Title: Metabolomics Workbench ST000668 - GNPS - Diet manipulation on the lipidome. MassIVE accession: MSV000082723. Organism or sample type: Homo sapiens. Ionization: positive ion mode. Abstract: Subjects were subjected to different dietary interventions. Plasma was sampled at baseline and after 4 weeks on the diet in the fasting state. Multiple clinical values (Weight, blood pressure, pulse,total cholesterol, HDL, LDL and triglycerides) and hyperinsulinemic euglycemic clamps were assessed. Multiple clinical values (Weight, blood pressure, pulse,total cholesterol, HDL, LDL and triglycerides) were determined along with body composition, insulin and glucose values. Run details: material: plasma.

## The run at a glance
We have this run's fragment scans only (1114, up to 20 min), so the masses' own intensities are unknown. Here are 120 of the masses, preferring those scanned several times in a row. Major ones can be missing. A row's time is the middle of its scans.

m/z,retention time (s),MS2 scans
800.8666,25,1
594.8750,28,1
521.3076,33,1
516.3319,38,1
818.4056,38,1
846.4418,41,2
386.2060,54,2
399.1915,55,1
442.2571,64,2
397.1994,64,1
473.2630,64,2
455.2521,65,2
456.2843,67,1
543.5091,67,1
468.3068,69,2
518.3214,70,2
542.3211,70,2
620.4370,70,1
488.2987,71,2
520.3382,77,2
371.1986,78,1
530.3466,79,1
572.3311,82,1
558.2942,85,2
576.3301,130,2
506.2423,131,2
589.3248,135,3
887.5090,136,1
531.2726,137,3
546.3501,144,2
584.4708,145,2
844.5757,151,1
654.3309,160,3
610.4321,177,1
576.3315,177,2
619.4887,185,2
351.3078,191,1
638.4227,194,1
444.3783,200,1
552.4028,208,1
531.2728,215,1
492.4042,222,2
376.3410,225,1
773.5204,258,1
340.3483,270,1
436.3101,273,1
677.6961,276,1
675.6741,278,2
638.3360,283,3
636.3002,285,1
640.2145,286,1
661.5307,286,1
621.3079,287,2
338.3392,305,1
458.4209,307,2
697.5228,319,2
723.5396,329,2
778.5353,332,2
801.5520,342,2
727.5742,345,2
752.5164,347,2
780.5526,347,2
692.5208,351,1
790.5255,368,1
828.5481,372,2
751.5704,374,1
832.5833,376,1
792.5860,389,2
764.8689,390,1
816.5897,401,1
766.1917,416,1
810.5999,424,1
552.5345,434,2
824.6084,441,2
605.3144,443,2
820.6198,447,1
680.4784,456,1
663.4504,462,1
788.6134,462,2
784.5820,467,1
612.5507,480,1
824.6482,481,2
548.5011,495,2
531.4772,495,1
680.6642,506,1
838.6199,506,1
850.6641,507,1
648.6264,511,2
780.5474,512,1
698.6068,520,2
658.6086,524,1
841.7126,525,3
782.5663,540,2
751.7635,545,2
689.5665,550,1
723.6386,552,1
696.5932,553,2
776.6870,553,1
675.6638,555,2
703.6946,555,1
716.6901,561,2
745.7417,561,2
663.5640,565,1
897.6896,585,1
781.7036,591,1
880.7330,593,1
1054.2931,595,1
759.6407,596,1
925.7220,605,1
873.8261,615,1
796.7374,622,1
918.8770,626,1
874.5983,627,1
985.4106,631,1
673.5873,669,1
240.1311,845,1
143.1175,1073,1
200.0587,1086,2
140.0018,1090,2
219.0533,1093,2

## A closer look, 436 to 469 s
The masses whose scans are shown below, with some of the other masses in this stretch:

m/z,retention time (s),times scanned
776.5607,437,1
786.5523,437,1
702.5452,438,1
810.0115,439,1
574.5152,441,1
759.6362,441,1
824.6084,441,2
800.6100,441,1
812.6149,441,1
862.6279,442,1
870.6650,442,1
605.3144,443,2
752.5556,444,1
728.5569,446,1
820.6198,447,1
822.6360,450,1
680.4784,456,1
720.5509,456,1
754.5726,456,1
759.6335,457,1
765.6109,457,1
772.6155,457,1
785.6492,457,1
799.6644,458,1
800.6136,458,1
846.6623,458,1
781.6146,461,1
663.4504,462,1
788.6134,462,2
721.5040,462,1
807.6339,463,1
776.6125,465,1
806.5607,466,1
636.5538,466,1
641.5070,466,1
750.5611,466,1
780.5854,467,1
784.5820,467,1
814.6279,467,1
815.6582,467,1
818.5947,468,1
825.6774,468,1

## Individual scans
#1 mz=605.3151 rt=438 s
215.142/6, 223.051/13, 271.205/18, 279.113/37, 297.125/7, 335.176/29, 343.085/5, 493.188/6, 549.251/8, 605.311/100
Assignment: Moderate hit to Bis (2,4-di-tert-butylphenyl) pentaerythritol diphosphite, P1(Oc2ccc(C(C)(C)C)cc2C(C)(C)C)OCC2(CO1)COP(Oc1ccc(C(C)(C)C)cc1C(C)(C)C)OC2; C33H50O6P2 as [M+H]+. The formula is firmer than the structure.
Peak formulas, by exact mass: 215.142 = C15H19O+; 223.051 = C11H12O3P+; 271.205 = C19H27O+; 279.113 = C15H20O3P+; 335.176 = C19H28O3P+; 605.311 = C33H51O6P2+ precursor

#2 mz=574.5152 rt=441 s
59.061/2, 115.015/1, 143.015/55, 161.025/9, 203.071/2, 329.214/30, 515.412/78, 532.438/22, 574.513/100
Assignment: Ion formula C35H69NNaO3+; adduct and structure open. Another ion of the same compound would help confirm this. Some main peaks are unassigned, so the spectrum may be mixed.

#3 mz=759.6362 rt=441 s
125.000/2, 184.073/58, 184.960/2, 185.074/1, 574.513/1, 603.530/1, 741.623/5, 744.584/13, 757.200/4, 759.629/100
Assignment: Lipid: SM 38:1;O2 (C43H87N2O6P, [M+H]+).
Peak formulas, by exact mass: 184.073 = C5H15NO4P+; 741.623 = C43H86N2O5P+ (H2O lost); 759.629 = C43H88N2O6P+ precursor

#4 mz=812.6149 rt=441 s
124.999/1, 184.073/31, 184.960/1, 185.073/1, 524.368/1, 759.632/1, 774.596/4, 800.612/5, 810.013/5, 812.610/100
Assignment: Lipid: PC 38:3 (C46H86NO8P, [M+H]+).
Peak formulas, by exact mass: 124.999 = C2H6O4P+; 184.073 = C5H15NO4P+; 524.368 = C26H55NO7P+; 774.596 = C43H85NO8P+ (C3H2 lost); 812.610 = C46H87NO8P+ precursor

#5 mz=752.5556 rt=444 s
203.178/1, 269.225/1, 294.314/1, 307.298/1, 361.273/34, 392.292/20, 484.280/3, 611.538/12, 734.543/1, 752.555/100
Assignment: Lipid PE O-38:5 (C43H78NO7P, [M+H]+); chains and positions are not fixed.
Peak formulas, by exact mass: 307.298 = C21H39O+; 361.273 = C23H37O3+; 484.280 = C25H43NO6P+; 611.538 = C41H71O3+ (C2H8NO4P lost); 734.543 = C43H77NO6P+ (H2O lost); 752.555 = C43H79NO7P+ precursor

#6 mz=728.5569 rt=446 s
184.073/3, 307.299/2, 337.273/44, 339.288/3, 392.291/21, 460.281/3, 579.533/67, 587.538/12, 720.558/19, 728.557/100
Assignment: A weak lead: PE O-36:3, C41H78NO7P, [M+H]+.
Peak formulas, by exact mass: 337.273 = C21H37O3+; 460.281 = C23H43NO6P+; 579.533 = C37H71O4+ (C4H8NO3P lost); 587.538 = C39H71O3+ (C2H8NO4P lost); 728.557 = C41H79NO7P+ precursor

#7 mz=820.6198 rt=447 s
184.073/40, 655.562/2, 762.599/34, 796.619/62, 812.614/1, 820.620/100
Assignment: [M+H]+ of PC O-40:6, C48H86NO7P (rule-based lipid annotation).
Peak formulas, by exact mass: 184.073 = C5H15NO4P+; 820.620 = C48H87NO7P+ precursor

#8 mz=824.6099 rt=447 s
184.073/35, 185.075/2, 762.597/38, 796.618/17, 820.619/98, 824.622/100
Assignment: Best ion formula, uncertain: C47H87NO8P+. This scan alone may not settle the call.

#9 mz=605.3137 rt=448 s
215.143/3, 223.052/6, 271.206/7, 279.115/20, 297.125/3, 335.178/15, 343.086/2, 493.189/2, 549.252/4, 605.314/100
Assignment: [M+H]+ of Bis (2,4-di-tert-butylphenyl) pentaerythritol diphosphite (C33H50O6P2); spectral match. CC(C)(C)c1ccc(OP2OCC3(CO2)COP(Oc2ccc(C(C)(C)C)cc2C(C)(C)C)OC3)c(C(C)(C)C)c1 Isomers are not excluded.
Peak formulas, by exact mass: 215.143 = C15H19O+; 223.052 = C11H12O3P+; 271.206 = C19H27O+; 335.178 = C19H28O3P+; 605.314 = C33H51O6P2+ precursor

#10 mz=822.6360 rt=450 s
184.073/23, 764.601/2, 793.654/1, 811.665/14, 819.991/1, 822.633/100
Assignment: Lipid: PC O-40:5 (C48H88NO7P, [M+H]+).
Peak formulas, by exact mass: 184.073 = C5H15NO4P+; 764.601 = C46H85O6P+•; 822.633 = C48H89NO7P+ precursor

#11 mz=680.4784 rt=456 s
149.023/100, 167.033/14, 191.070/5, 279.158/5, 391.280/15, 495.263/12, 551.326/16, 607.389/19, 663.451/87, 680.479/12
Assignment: Best ion formula, uncertain: C42H67NO4P+. This scan alone may not settle the call.
Peak formulas, by exact mass: 495.263 = C30H40O4P+ (C12H27N lost); 551.326 = C34H48O4P+ (C8H19N lost); 607.389 = C38H56O4P+ (C4H11N lost); 663.451 = C42H64O4P+ (NH3 lost); 680.479 = C42H67NO4P+ precursor

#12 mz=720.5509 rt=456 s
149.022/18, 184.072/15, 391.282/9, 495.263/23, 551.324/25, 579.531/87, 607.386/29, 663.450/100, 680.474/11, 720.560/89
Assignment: Formula only (level 4): ion C39H79NO8P+; adduct uncertain.
Peak formulas, by exact mass: 149.022 = C8H5O3+; 184.072 = C5H15NO4P+; 391.282 = C24H39O4+; 579.531 = C37H71O4+ (C2H8NO4P lost); 720.560 = C39H79NO8P+ precursor

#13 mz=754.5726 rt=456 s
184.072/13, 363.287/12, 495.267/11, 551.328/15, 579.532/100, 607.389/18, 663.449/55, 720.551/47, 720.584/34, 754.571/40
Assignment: Ion formula C43H81NO7P+; adduct and structure open. This scan alone may not settle the call.

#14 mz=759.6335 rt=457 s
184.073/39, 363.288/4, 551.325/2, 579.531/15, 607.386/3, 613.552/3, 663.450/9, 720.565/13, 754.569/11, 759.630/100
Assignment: sphingomyelin; SM 38:1;O2; C43H87N2O6P; [M+H]+.
Peak formulas, by exact mass: 184.073 = C5H15NO4P+; 363.288 = C23H39O3+; 759.630 = C43H88N2O6P+ precursor

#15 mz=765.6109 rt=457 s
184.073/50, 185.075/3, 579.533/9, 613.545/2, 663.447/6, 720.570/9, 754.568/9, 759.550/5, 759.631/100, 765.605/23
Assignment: Best ion formula, uncertain: C41H86N2O8P+. Some main peaks are unassigned, so the spectrum may be mixed.

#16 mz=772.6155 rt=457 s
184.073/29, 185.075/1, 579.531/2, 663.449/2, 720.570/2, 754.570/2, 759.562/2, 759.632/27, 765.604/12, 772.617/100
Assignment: Lipid: PC O-36:2 (C44H86NO7P, [M+H]+). Sum composition; the individual chains are not resolved.
Peak formulas, by exact mass: 184.073 = C5H15NO4P+; 579.531 = C37H71O4+ (C7H16NO3P lost); 720.570 = C43H79NO5P+; 772.617 = C44H87NO7P+ precursor

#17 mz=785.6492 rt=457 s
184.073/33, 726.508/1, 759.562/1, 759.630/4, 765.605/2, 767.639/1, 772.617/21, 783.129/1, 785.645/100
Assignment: Lipid: SM 40:2;O2 (C45H89N2O6P, [M+H]+). Only the total of carbons and double bonds is known.
Peak formulas, by exact mass: 184.073 = C5H15NO4P+; 785.645 = C45H90N2O6P+ precursor

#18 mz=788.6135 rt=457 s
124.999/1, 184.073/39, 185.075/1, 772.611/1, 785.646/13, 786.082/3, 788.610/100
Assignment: phosphatidylcholine; PC 36:1; C44H86NO8P; [M+H]+.
Peak formulas, by exact mass: 184.073 = C5H15NO4P+; 788.610 = C44H87NO8P+ precursor

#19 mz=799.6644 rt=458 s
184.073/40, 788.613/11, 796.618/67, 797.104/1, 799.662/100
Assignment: Best ion formula, uncertain: C46H92N2O6P+.

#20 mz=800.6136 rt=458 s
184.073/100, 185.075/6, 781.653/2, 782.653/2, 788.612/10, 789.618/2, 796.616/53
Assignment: Ion formula C45H87NO8P+; adduct and structure open. Class: Glycerophospholipids.
Peak formulas, by exact mass: 184.073 = C5H15NO4P+

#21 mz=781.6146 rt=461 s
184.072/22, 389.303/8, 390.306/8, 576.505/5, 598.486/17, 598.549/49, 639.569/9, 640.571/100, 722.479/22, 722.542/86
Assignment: Elutes with scan 14, and the two masses fit one molecule, C43H87N2O6P, as [M+H]+ there and [M+Na]+ here. That would make the ion C43H87N2NaO6P+.
Peak formulas, by exact mass: 640.571 = C37H80NNaO3P+ (C6H7NO3 lost); 722.542 = C40H78NNaO6P+ (C3H9N lost)

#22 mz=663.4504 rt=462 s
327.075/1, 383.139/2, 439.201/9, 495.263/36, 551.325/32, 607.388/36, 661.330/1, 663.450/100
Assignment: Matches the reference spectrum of Tris(2,4-di-tert-butylphenyl)phosphate. Formula C42H63O4P, ion [M+H]+, structure CC(C)(C)c1ccc(OP(=O)(Oc2ccc(C(C)(C)C)cc2C(C)(C)C)Oc2ccc(C(C)(C)C)cc2C(C)(C)C)c(C(C)(C)C)c1.
Peak formulas, by exact mass: 383.139 = C22H24O4P+; 439.201 = C26H32O4P+; 495.263 = C30H40O4P+ (C12H24 lost); 551.325 = C34H48O4P+ (C8H16 lost); 607.388 = C38H56O4P+ (C4H8 lost); 663.450 = C42H64O4P+ precursor

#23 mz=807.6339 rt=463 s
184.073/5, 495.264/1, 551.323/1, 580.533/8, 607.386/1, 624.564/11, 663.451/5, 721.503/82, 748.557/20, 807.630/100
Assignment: Ion formula C45H89N2NaO6P+; adduct and structure open.

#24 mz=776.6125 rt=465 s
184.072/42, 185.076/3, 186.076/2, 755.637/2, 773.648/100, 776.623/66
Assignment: Best ion formula, uncertain: C43H87NO8P+.

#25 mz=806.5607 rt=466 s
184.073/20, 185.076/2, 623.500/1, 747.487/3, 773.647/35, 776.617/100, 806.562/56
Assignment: Best ion formula, uncertain: C44H82NNaO8P+. Another ion of the same compound would help confirm this. Some main peaks are unassigned, so the spectrum may be mixed.

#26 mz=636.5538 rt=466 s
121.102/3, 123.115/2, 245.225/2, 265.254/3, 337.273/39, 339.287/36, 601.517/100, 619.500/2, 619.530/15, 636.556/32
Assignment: Lipid: DG 18:1_18:2 (C39H70O5, [M+NH4]+).
Peak formulas, by exact mass: 337.273 = C21H37O3+; 339.287 = C21H39O3+; 601.517 = C39H69O4+ (H2O + NH3 lost); 619.530 = C39H71O5+ (NH3 lost); 636.556 = C39H74NO5+ precursor

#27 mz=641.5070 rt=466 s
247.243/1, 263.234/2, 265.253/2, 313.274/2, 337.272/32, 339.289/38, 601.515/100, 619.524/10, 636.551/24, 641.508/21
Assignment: Appears at about the same time as scan 26, and the two masses fit one molecule, C39H70O5, as [M+NH4]+ there and [M+Na]+ here. That would make the ion C39H70NaO5+.
Peak formulas, by exact mass: 339.289 = C21H39O3+; 641.508 = C39H70NaO5+ precursor

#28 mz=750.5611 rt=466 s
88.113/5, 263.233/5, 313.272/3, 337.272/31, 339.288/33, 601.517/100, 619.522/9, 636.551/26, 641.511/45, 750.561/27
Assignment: Formula candidates: C42H76N3O8+ 0.08. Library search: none.

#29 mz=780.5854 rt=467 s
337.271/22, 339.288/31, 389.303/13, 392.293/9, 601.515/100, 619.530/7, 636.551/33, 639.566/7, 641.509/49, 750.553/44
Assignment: Best ion formula, uncertain: C45H83NO7P+. Class: Glycerophospholipids. This scan alone may not settle the call.
Peak formulas, by exact mass: 337.271 = C21H37O3+; 339.288 = C21H39O3+; 389.303 = C25H41O3+; 601.515 = C39H69O4+ (C6H14NO3P lost); 639.566 = C43H75O3+ (C2H8NO4P lost); 750.553 = C44H79O7P+•

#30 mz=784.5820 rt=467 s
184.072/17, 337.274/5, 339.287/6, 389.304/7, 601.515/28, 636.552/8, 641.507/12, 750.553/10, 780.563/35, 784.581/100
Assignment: Best ion formula, uncertain: C44H83NO8P+.
Peak formulas, by exact mass: 184.072 = C5H15NO4P+; 337.274 = C21H37O3+; 339.287 = C21H39O3+; 389.304 = C25H41O3+; 601.515 = C39H69O4+ (C5H14NO4P lost); 636.552 = C39H74NO5+ (C5H9O3P lost); 750.553 = C44H79O7P+•; 784.581 = C44H83NO8P+ precursor

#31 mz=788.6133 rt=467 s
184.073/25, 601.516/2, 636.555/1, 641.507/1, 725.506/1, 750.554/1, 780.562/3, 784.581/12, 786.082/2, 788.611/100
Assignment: [M+H]+ of PC 36:1, C44H86NO8P (rule-based lipid annotation). Only the total of carbons and double bonds is known.
Peak formulas, by exact mass: 184.073 = C5H15NO4P+; 788.611 = C44H87NO8P+ precursor

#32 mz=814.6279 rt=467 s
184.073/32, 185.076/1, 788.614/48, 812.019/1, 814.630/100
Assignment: C46H89NO8P+; most likely C46H88NO8P as [M+H]+. No structure assigned.
Peak formulas, by exact mass: 184.073 = C5H15NO4P+; 788.614 = C44H87NO8P+ (C2H2 lost); 814.630 = C46H89NO8P+ precursor

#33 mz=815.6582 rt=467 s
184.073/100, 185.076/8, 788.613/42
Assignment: Likely the lipid PC O-38:3 (C46H88NO7P, [M+NH4]+).
Peak formulas, by exact mass: 184.073 = C5H15NO4P+

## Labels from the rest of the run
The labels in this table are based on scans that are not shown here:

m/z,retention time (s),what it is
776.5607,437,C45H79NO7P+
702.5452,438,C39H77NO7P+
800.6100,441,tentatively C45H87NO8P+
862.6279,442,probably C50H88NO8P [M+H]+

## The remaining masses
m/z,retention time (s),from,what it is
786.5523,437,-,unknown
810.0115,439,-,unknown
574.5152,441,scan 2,probably C35H69NNaO3+ (the spectrum may be mixed)
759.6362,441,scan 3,"SM 38:1;O2, C43H87N2O6P [M+H]+"
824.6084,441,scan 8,tentatively C47H87NO8P+
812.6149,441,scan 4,"PC 38:3, C46H86NO8P [M+H]+"
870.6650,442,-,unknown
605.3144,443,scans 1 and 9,"putatively Bis (2,4-di-tert-butylphenyl) pentaerythritol diphosphite, C33H50O6P2 [M+H]+, usually a lab contaminant"
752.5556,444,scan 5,"PE O-38:5, C43H78NO7P [M+H]+"
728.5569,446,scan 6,"tentatively PE O-36:3, C41H78NO7P [M+H]+"
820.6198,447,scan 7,"PC O-40:6, C48H86NO7P [M+H]+"
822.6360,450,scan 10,"PC O-40:5, C48H88NO7P [M+H]+"
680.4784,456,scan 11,tentatively C42H67NO4P+
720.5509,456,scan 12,C39H79NO8P+
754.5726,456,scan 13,probably C43H81NO7P+
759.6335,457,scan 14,"SM 38:1;O2, C43H87N2O6P [M+H]+"
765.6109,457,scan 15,tentatively C41H86N2O8P+ (the spectrum may be mixed)
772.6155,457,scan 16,"PC O-36:2, C44H86NO7P [M+H]+"
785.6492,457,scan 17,"SM 40:2;O2, C45H89N2O6P [M+H]+"
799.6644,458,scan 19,tentatively C46H92N2O6P+
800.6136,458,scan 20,C45H87NO8P+
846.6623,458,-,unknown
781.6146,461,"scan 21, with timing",probably [M+Na]+ of the molecule that gives 759.6335 (SM 38:1;O2)
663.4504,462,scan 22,"putatively Tris(2,4-di-tert-butylphenyl)phosphate, C42H63O4P [M+H]+, usually a lab contaminant"
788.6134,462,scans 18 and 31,"PC 36:1, C44H86NO8P [M+H]+"
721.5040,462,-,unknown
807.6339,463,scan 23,probably C45H89N2NaO6P+
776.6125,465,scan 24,tentatively C43H87NO8P+
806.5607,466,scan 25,tentatively C44H82NNaO8P+ (the spectrum may be mixed)
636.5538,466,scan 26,"DG 18:1_18:2, C39H70O5 [M+NH4]+"
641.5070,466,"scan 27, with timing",probably [M+Na]+ of the molecule that gives 636.5538 (DG 18:1_18:2)
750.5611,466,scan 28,unknown
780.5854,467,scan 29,tentatively C45H83NO7P+
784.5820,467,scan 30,tentatively C44H83NO8P+
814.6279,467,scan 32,probably C46H88NO8P [M+H]+
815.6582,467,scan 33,"likely PC O-38:3, C46H88NO7P [M+NH4]+"
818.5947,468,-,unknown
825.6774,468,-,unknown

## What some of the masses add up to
- At 457 s, 2 masses probably come from one molecule, SM 38:1;O2 (C43H87N2O6P): 759.6335 [M+H]+ and 781.6146 [M+Na]+.
- At 466 s, 2 masses probably come from one molecule, DG 18:1_18:2 (C39H70O5): 636.5538 [M+NH4]+ and 641.5070 [M+Na]+.